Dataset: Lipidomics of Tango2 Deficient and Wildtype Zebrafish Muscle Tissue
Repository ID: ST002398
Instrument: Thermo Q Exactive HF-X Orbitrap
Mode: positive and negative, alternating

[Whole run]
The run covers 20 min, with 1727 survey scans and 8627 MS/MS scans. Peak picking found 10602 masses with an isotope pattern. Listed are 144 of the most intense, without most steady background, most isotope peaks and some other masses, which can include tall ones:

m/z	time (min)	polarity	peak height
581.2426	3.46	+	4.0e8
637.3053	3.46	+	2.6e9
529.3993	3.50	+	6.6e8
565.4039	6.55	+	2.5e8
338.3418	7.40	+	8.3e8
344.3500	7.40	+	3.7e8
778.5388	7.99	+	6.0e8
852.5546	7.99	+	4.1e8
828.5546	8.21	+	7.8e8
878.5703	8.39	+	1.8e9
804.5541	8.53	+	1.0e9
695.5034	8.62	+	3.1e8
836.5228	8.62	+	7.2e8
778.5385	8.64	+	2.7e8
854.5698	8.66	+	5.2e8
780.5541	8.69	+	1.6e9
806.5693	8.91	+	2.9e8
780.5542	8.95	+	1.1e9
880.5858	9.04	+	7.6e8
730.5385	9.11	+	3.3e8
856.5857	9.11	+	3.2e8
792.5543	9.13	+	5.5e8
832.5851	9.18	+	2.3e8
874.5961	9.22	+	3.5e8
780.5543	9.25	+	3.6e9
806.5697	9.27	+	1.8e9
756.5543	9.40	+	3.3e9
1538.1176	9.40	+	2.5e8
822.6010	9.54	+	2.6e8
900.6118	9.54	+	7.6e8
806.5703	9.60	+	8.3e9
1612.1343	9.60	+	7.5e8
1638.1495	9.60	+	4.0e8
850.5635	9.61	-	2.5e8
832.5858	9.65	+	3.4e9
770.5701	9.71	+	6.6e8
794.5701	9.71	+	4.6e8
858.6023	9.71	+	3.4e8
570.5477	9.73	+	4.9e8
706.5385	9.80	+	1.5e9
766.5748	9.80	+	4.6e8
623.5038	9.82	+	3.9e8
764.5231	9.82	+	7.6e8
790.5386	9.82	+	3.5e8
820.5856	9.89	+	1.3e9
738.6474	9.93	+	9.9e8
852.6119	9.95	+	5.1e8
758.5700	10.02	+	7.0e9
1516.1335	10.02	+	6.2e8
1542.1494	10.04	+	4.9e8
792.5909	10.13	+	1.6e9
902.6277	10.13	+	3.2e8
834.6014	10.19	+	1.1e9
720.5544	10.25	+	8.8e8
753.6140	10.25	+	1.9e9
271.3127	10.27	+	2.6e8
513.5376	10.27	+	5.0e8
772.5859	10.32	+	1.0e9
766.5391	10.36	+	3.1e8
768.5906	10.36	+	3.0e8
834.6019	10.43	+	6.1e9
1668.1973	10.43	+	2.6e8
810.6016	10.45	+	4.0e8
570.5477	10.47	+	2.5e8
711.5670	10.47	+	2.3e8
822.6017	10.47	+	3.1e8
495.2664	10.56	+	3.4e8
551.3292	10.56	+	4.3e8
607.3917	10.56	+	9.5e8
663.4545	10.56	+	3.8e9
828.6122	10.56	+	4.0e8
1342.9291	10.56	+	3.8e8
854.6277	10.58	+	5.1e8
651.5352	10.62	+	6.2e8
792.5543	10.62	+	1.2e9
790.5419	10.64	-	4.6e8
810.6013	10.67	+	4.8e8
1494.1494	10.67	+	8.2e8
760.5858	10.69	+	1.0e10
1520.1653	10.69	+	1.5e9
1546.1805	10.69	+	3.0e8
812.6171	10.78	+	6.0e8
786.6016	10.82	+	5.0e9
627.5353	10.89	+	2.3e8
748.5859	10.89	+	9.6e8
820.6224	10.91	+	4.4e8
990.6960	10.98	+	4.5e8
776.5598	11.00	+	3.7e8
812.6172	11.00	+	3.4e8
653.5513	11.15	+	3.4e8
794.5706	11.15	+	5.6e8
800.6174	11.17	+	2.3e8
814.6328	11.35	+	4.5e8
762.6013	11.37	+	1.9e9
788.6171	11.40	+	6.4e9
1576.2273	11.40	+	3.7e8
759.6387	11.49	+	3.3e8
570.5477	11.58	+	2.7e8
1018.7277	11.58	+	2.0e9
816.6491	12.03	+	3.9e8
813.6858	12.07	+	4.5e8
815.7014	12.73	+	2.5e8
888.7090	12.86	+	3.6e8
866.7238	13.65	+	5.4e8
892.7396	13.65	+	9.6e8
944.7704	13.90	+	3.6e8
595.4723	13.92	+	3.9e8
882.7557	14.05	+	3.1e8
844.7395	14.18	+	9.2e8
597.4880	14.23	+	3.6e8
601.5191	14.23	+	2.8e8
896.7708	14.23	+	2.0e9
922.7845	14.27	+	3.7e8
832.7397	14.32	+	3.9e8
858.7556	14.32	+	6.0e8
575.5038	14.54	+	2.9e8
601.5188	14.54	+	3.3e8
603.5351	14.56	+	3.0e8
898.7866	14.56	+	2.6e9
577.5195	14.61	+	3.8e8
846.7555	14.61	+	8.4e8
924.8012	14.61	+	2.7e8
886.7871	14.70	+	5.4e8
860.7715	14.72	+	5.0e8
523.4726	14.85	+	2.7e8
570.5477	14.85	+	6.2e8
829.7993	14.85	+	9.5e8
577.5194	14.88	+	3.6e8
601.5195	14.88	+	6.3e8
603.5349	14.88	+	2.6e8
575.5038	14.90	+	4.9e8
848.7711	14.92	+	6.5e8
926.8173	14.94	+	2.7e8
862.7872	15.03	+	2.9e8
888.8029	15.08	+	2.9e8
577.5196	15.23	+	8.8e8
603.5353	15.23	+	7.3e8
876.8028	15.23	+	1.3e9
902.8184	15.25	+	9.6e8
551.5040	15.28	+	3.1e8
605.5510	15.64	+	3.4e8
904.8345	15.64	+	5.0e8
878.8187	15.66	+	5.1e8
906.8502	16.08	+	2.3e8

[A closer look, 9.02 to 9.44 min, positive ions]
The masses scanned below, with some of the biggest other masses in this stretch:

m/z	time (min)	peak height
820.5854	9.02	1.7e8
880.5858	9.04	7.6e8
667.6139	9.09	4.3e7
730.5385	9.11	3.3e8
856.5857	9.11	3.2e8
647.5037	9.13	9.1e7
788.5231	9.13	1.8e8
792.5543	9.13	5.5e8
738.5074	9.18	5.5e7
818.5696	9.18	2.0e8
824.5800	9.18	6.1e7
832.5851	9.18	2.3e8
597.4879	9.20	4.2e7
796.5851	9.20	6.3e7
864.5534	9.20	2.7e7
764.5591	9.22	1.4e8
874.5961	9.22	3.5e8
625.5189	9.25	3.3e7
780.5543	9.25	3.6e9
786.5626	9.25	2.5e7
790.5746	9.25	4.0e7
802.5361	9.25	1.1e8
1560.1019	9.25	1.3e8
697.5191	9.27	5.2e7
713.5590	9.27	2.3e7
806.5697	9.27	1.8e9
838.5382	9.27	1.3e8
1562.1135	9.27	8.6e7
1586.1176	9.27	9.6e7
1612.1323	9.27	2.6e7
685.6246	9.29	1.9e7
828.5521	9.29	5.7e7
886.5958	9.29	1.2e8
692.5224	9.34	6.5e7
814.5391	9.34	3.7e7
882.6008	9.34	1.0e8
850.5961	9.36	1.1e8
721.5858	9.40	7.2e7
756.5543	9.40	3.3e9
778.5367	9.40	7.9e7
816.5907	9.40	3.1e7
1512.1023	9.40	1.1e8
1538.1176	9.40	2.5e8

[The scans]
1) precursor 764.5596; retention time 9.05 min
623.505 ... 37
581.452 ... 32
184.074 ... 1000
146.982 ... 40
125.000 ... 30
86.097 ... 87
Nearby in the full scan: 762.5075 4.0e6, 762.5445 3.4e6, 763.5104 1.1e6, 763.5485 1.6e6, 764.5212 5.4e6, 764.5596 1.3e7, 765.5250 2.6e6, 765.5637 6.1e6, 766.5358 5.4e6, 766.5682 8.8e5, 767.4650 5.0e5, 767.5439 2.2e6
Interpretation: Probably PC O-36:6, C44H78NO7P, as [M+H]+. (p = 0.88).
Peak formulas, by exact mass: 86.097 C5H12N+; 184.074 C5H15NO4P+

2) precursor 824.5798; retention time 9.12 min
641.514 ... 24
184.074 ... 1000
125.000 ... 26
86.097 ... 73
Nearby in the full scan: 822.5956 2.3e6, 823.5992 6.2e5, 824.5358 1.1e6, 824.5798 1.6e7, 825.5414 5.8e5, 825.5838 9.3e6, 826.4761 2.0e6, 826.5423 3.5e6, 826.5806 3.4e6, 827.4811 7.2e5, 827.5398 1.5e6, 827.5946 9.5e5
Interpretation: Lipid PC 38:5;O (C46H82NO9P, [M+H]+); chains and positions are not fixed. (p = 0.94).
Peak formulas, by exact mass: 86.097 C5H12N+; 184.074 C5H15NO4P+

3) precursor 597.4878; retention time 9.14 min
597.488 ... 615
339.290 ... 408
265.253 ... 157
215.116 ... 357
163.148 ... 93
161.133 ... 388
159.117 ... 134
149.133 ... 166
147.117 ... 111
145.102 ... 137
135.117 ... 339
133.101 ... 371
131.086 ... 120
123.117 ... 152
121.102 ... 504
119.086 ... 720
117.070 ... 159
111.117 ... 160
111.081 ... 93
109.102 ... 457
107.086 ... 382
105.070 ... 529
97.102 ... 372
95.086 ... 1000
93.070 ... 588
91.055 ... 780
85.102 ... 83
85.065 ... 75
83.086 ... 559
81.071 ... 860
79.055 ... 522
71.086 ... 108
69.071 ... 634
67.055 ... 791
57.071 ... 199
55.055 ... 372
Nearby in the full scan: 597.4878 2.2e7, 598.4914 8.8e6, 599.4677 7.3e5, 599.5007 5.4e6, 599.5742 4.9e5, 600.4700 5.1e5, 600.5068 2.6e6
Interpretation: Tentative composition C39H65O4+.
Peak formulas, by exact mass: 55.055 C4H7+; 57.071 C4H9+; 67.055 C5H7+; 69.071 C5H9+; 71.086 C5H11+; 79.055 C6H7+; 81.071 C6H9+; 83.086 C6H11+; 85.065 C5H9O+; 85.102 C6H13+; 91.055 C7H7+; 93.070 C7H9+; 95.086 C7H11+; 97.102 C7H13+; 105.070 C8H9+; 107.086 C8H11+; 109.102 C8H13+; 111.081 C7H11O+; 111.117 C8H15+; 117.070 C9H9+; 119.086 C9H11+; 121.102 C9H13+; 123.117 C9H15+; 131.086 C10H11+; 133.101 C10H13+; 135.117 C10H15+; 145.102 C11H13+; 147.117 C11H15+; 149.133 C11H17+; 159.117 C12H15+; 161.133 C12H17+; 163.148 C12H19+; 265.253 C18H33O+; 339.290 C21H39O3+; 597.488 C39H65O4+ (precursor)

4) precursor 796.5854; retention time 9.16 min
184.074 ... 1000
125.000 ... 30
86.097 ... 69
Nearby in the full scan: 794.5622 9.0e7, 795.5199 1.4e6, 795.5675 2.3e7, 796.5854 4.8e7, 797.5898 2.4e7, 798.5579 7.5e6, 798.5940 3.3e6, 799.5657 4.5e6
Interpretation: Ion formula C45H83NO8P+; adduct and structure open. (p = 1.00). Class: Glycerophospholipids.
Peak formulas, by exact mass: 86.097 C5H12N+; 184.074 C5H15NO4P+

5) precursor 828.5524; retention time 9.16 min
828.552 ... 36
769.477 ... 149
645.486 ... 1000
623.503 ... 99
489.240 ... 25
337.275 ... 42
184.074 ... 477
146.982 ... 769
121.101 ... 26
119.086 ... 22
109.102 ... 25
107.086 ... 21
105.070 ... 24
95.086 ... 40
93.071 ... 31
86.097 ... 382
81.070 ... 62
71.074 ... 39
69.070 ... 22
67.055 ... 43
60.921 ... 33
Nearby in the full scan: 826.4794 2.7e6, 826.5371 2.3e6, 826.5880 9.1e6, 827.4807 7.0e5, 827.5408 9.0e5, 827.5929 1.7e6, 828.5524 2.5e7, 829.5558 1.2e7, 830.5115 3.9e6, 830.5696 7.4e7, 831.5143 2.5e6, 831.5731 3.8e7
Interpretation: Ion C46H80NNaO8P+, likely [M+Na]+ of C46H80NO8P; structure open. (p = 0.82). Class: Glycerophospholipids.
Peak formulas, by exact mass: 67.055 C5H7+; 81.070 C6H9+; 86.097 C5H12N+; 95.086 C7H11+; 146.982 C2H5NaO4P+; 337.275 C21H37O3+; 828.552 C46H80NNaO8P+ (precursor)

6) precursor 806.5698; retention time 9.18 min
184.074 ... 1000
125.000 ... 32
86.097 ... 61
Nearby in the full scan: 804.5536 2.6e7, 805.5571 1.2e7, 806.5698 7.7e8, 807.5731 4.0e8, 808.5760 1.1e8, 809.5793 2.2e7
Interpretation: Appears at about the same time as scan 5, and together they fit one molecule, C46H80NO8P, as [M+Na]+ there and [M+H]+ here. Lipid PC 38:6 (C46H80NO8P, [M+H]+); chains and positions are not fixed. (p = 0.97).
Peak formulas, by exact mass: 86.097 C5H12N+; 184.074 C5H15NO4P+

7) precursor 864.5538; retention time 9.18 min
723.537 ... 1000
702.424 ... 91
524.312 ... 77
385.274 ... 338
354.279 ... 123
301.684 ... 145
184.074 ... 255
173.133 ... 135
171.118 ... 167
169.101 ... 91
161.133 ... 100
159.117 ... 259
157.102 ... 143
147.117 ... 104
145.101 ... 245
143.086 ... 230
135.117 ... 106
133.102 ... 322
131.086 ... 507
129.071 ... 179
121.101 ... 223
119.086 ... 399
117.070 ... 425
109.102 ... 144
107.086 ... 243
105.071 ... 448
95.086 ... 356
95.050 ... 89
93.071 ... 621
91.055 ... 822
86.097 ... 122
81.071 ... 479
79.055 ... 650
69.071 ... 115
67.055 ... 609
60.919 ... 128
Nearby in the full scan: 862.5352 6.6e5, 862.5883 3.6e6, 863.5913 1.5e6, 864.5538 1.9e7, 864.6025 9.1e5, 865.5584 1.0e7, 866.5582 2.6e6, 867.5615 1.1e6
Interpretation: Ion formula C51H79NO8P+; adduct and structure open. (p = 0.96). Class: Glycerophospholipids. A better scan would help confirm this.
Peak formulas, by exact mass: 67.055 C5H7+; 69.071 C5H9+; 79.055 C6H7+; 81.071 C6H9+; 86.097 C5H12N+; 91.055 C7H7+; 93.071 C7H9+; 95.050 C6H7O+; 95.086 C7H11+; 105.071 C8H9+; 107.086 C8H11+; 109.102 C8H13+; 117.070 C9H9+; 119.086 C9H11+; 121.101 C9H13+; 129.071 C10H9+; 131.086 C10H11+; 133.102 C10H13+; 135.117 C10H15+; 143.086 C11H11+; 145.101 C11H13+; 147.117 C11H15+; 157.102 C12H13+; 159.117 C12H15+; 161.133 C12H17+; 169.101 C13H13+; 171.118 C13H15+; 173.133 C13H17+; 184.074 C5H15NO4P+; 723.537 C49H71O4+

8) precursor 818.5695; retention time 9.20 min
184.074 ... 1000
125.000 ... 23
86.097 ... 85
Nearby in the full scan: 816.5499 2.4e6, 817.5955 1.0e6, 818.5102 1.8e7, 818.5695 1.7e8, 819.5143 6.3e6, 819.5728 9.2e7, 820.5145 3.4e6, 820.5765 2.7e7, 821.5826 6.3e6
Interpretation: Ion formula C45H82NNaO8P+; adduct and structure open. (p = 0.94). Class: Glycerophospholipids. Another ion of the same compound would help confirm this.
Peak formulas, by exact mass: 86.097 C5H12N+

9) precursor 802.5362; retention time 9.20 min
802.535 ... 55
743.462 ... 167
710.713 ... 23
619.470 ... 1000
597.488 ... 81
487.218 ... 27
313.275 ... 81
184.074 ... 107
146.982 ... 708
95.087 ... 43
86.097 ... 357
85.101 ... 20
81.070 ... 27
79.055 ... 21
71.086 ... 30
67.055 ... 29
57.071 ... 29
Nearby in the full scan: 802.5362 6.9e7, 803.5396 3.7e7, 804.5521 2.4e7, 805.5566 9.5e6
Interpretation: Ion C44H78NNaO8P+, likely [M+Na]+ of C44H78NO8P; structure open. (p = 0.95). Class: Glycerophospholipids.
Peak formulas, by exact mass: 86.097 C5H12N+; 95.087 C7H11+; 146.982 C2H5NaO4P+; 313.275 C19H37O3+; 743.462 C41H69NaO8P+ (loss of C3H9N); 802.535 C44H78NNaO8P+ (precursor)

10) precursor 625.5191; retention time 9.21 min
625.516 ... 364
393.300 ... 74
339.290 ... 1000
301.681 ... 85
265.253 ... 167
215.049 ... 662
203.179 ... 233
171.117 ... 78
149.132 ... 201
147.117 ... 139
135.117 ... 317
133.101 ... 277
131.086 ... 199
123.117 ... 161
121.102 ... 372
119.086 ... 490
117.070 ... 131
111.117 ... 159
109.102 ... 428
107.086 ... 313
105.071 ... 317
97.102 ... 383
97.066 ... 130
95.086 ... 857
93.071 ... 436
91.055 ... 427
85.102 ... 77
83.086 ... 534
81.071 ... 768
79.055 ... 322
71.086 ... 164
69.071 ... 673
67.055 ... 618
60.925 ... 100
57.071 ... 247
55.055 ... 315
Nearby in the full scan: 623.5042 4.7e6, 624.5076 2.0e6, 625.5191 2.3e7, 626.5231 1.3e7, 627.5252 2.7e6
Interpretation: Ion C41H69O4+, likely [M+H-H2O]+ of C41H70O5; structure open. (p = 0.91). Class: Glycerolipids.
Peak formulas, by exact mass: 55.055 C4H7+; 57.071 C4H9+; 67.055 C5H7+; 69.071 C5H9+; 71.086 C5H11+; 79.055 C6H7+; 81.071 C6H9+; 83.086 C6H11+; 85.102 C6H13+; 91.055 C7H7+; 93.071 C7H9+; 95.086 C7H11+; 97.066 C6H9O+; 97.102 C7H13+; 105.071 C8H9+; 107.086 C8H11+; 109.102 C8H13+; 111.117 C8H15+; 117.070 C9H9+; 119.086 C9H11+; 121.102 C9H13+; 123.117 C9H15+; 131.086 C10H11+; 133.101 C10H13+; 135.117 C10H15+; 147.117 C11H15+; 149.132 C11H17+; 171.117 C13H15+; 203.179 C15H23+; 265.253 C18H33O+; 339.290 C21H39O3+; 393.300 C24H41O4+; 625.516 C41H69O4+ (precursor)

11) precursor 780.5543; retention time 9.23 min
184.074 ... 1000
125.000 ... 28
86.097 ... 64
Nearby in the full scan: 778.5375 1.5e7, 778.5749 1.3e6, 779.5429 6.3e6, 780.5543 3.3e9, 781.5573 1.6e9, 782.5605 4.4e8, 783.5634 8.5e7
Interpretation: Elutes with scan 9, and together they fit one molecule, C44H78NO8P, as [M+Na]+ there and [M+H]+ here. Level 3: PC 36:5 | C44H78NO8P | [M+H]+. Only the total of carbons and double bonds is known.
Peak formulas, by exact mass: 86.097 C5H12N+; 184.074 C5H15NO4P+

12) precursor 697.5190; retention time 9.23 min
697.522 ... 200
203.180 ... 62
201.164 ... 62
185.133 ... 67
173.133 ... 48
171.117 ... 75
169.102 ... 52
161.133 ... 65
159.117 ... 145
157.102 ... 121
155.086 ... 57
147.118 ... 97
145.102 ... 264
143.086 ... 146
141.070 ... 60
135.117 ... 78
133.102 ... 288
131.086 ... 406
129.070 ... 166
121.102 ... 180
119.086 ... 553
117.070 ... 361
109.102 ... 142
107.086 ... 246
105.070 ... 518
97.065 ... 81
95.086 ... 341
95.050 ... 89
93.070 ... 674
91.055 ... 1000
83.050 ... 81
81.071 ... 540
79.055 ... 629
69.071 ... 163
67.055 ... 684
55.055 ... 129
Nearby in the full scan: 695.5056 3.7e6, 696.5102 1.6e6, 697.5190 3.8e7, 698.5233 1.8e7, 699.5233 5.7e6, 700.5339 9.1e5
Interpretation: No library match. Candidate ion formulas, none certain: C47H69O4+, score 0.58; C40H74O7P+, score 0.37. The first would be C47H68O4 as [M+H]+. If C47H69O4+: assigned ions: 203.180 C15H23+, 201.164 C15H21+, 185.133 C14H17+, 173.133 C13H17+, 171.117 C13H15+, 169.102 C13H13+, 161.133 C12H17+, 159.117 C12H15+, 157.102 C12H13+, 155.086 C12H11+, 147.118 C11H15+, 145.102 C11H13+, 143.086 C11H11+, 141.070 C11H9+, 135.117 C10H15+, 133.102 C10H13+, 131.086 C10H11+, 129.070 C10H9+, 121.102 C9H13+, 119.086 C9H11+, 117.070 C9H9+, 109.102 C8H13+, 107.086 C8H11+, 105.070 C8H9+, 97.065 C6H9O+, 95.086 C7H11+, 95.050 C6H7O+, 93.070 C7H9+, 91.055 C7H7+, 83.050 C5H7O+, 81.071 C6H9+, 79.055 C6H7+, 69.071 C5H9+, 67.055 C5H7+, 55.055 C4H7+.

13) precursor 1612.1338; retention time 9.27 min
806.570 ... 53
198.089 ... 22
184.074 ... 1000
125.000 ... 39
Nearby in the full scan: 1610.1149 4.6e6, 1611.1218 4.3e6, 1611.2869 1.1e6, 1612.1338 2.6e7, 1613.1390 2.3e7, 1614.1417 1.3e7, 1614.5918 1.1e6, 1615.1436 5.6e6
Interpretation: Elutes with scan 6, and together they fit one molecule, C46H80NO8P, as [M+H]+ there and [2M+H]+ here. Probably PC 38:6, C46H80NO8P, as [2M+H]+. Another ion of the same compound would help confirm this. (p = 0.79).
Peak formulas, by exact mass: 184.074 C5H15NO4P+

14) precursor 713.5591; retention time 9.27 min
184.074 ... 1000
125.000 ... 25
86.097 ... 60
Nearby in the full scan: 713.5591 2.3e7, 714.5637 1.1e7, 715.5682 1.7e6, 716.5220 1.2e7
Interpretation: Tentative composition C40H78N2O6P+. (p = 0.59).
Peak formulas, by exact mass: 86.097 C5H12N+; 184.074 C5H15NO4P+

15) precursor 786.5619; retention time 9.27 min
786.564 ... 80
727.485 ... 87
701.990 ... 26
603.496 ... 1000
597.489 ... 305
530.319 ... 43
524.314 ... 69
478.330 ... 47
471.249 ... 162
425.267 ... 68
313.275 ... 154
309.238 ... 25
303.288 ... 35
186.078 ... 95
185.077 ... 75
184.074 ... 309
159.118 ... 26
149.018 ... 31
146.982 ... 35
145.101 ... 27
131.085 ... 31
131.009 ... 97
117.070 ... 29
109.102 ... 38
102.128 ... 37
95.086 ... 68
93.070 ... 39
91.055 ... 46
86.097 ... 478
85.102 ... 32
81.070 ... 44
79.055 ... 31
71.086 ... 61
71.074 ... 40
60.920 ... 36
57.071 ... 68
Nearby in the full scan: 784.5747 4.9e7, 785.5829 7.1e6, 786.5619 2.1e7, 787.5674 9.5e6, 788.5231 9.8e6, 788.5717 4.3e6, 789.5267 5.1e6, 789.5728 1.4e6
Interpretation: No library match. Formula: undetermined. Low-mass fragments fit 95.086 C7H11+, 86.097 C5H12N+, 71.086 C5H11+, 57.071 C4H9+.

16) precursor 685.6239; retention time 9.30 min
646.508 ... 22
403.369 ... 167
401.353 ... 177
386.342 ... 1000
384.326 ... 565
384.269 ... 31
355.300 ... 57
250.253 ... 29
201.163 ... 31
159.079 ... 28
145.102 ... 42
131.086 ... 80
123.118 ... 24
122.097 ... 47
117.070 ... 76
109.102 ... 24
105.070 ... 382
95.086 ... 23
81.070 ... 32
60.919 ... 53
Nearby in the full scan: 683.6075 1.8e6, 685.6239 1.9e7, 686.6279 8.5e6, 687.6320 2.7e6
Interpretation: Ion C44H81N2O3+, likely [M+H]+ of C44H80N2O3; structure open. (p = 0.82). Class: Fatty Acyls.
Peak formulas, by exact mass: 105.070 C8H9+; 117.070 C9H9+; 122.097 C8H12N+; 131.086 C10H11+; 145.102 C11H13+; 355.300 C25H39O+; 384.326 C26H42NO+; 386.342 C26H44NO+; 401.353 C26H45N2O+; 403.369 C26H47N2O+

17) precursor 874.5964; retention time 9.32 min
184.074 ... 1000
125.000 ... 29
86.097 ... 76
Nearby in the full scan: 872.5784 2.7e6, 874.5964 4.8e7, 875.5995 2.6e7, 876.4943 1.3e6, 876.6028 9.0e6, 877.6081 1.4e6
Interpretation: Probably PC 42:8;O, C50H84NO9P, as [M+H]+. (p = 0.83).
Peak formulas, by exact mass: 86.097 C5H12N+; 184.074 C5H15NO4P+

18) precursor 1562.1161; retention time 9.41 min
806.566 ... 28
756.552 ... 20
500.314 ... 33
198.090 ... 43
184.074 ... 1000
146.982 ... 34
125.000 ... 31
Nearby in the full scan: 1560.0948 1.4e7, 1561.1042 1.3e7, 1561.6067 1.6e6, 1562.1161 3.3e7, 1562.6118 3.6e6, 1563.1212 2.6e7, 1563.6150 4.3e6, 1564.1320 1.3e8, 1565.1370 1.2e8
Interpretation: Tentative composition C86H160N2NaO16P2+.

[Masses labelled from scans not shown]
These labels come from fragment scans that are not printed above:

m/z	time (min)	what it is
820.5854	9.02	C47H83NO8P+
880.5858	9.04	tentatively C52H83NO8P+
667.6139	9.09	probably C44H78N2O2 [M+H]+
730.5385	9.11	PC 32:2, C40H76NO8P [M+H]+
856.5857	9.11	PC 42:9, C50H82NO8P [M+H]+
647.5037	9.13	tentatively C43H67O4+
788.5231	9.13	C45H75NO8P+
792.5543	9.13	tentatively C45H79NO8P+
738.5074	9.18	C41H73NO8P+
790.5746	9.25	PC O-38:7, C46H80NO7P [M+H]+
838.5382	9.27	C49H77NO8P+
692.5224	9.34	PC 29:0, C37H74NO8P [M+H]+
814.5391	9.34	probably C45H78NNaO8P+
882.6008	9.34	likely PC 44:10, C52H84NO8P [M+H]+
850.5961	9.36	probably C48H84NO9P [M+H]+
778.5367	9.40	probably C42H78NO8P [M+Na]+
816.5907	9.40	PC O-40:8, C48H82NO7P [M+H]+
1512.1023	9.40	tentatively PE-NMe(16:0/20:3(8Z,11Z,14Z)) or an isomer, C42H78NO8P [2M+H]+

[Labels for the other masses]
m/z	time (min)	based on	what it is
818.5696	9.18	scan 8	probably C45H82NNaO8P+
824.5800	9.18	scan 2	PC 38:5;O, C46H82NO9P [M+H]+
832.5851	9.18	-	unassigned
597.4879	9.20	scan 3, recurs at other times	tentatively C39H65O4+ (perhaps background, or a peak's tail)
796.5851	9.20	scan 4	C45H83NO8P+
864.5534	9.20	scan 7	probably C51H79NO8P+
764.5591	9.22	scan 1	likely PC O-36:6, C44H78NO7P [M+H]+
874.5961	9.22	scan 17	likely PC 42:8;O, C50H84NO9P [M+H]+
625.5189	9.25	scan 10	probably C41H70O5 [M+H-H2O]+
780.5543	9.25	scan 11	PC 36:5, C44H78NO8P [M+H]+
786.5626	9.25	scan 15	unassigned
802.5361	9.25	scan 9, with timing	probably [M+Na]+ of the molecule that gives 780.5543 (PC 36:5)
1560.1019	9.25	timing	probably [2M+H]+ of the molecule that gives 780.5543 (PC 36:5)
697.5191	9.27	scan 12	unassigned
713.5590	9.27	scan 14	tentatively C40H78N2O6P+
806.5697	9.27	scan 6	PC 38:6, C46H80NO8P [M+H]+
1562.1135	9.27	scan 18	tentatively C86H160N2NaO16P2+
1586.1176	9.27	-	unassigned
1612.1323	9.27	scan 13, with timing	probably [2M+H]+ of the molecule that gives 806.5697 (PC 38:6)
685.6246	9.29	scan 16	probably C44H80N2O3 [M+H]+
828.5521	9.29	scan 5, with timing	probably [M+Na]+ of the molecule that gives 806.5697 (PC 38:6)
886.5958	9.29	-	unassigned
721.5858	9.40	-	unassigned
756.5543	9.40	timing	probably [M+H]+ of the molecule that gives 1512.1023 (tentatively PE-NMe(16:0/20:3(8Z,11Z,14Z)) or an isomer)
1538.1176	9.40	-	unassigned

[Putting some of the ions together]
- At 9.25 min, 3 masses probably come from one molecule, PC 36:5 (C44H78NO8P): 780.5543 [M+H]+, 802.5361 [M+Na]+ and 1560.1019 [2M+H]+.
- At 9.27 min, 3 masses probably come from one molecule, PC 38:6 (C46H80NO8P): 806.5697 [M+H]+, 828.5521 [M+Na]+ and 1612.1323 [2M+H]+.
- At 9.40 min, 2 masses probably come from one molecule, tentatively PE-NMe(16:0/20:3(8Z,11Z,14Z)) or an isomer (C42H78NO8P): 1512.1023 [2M+H]+ and 756.5543 [M+H]+.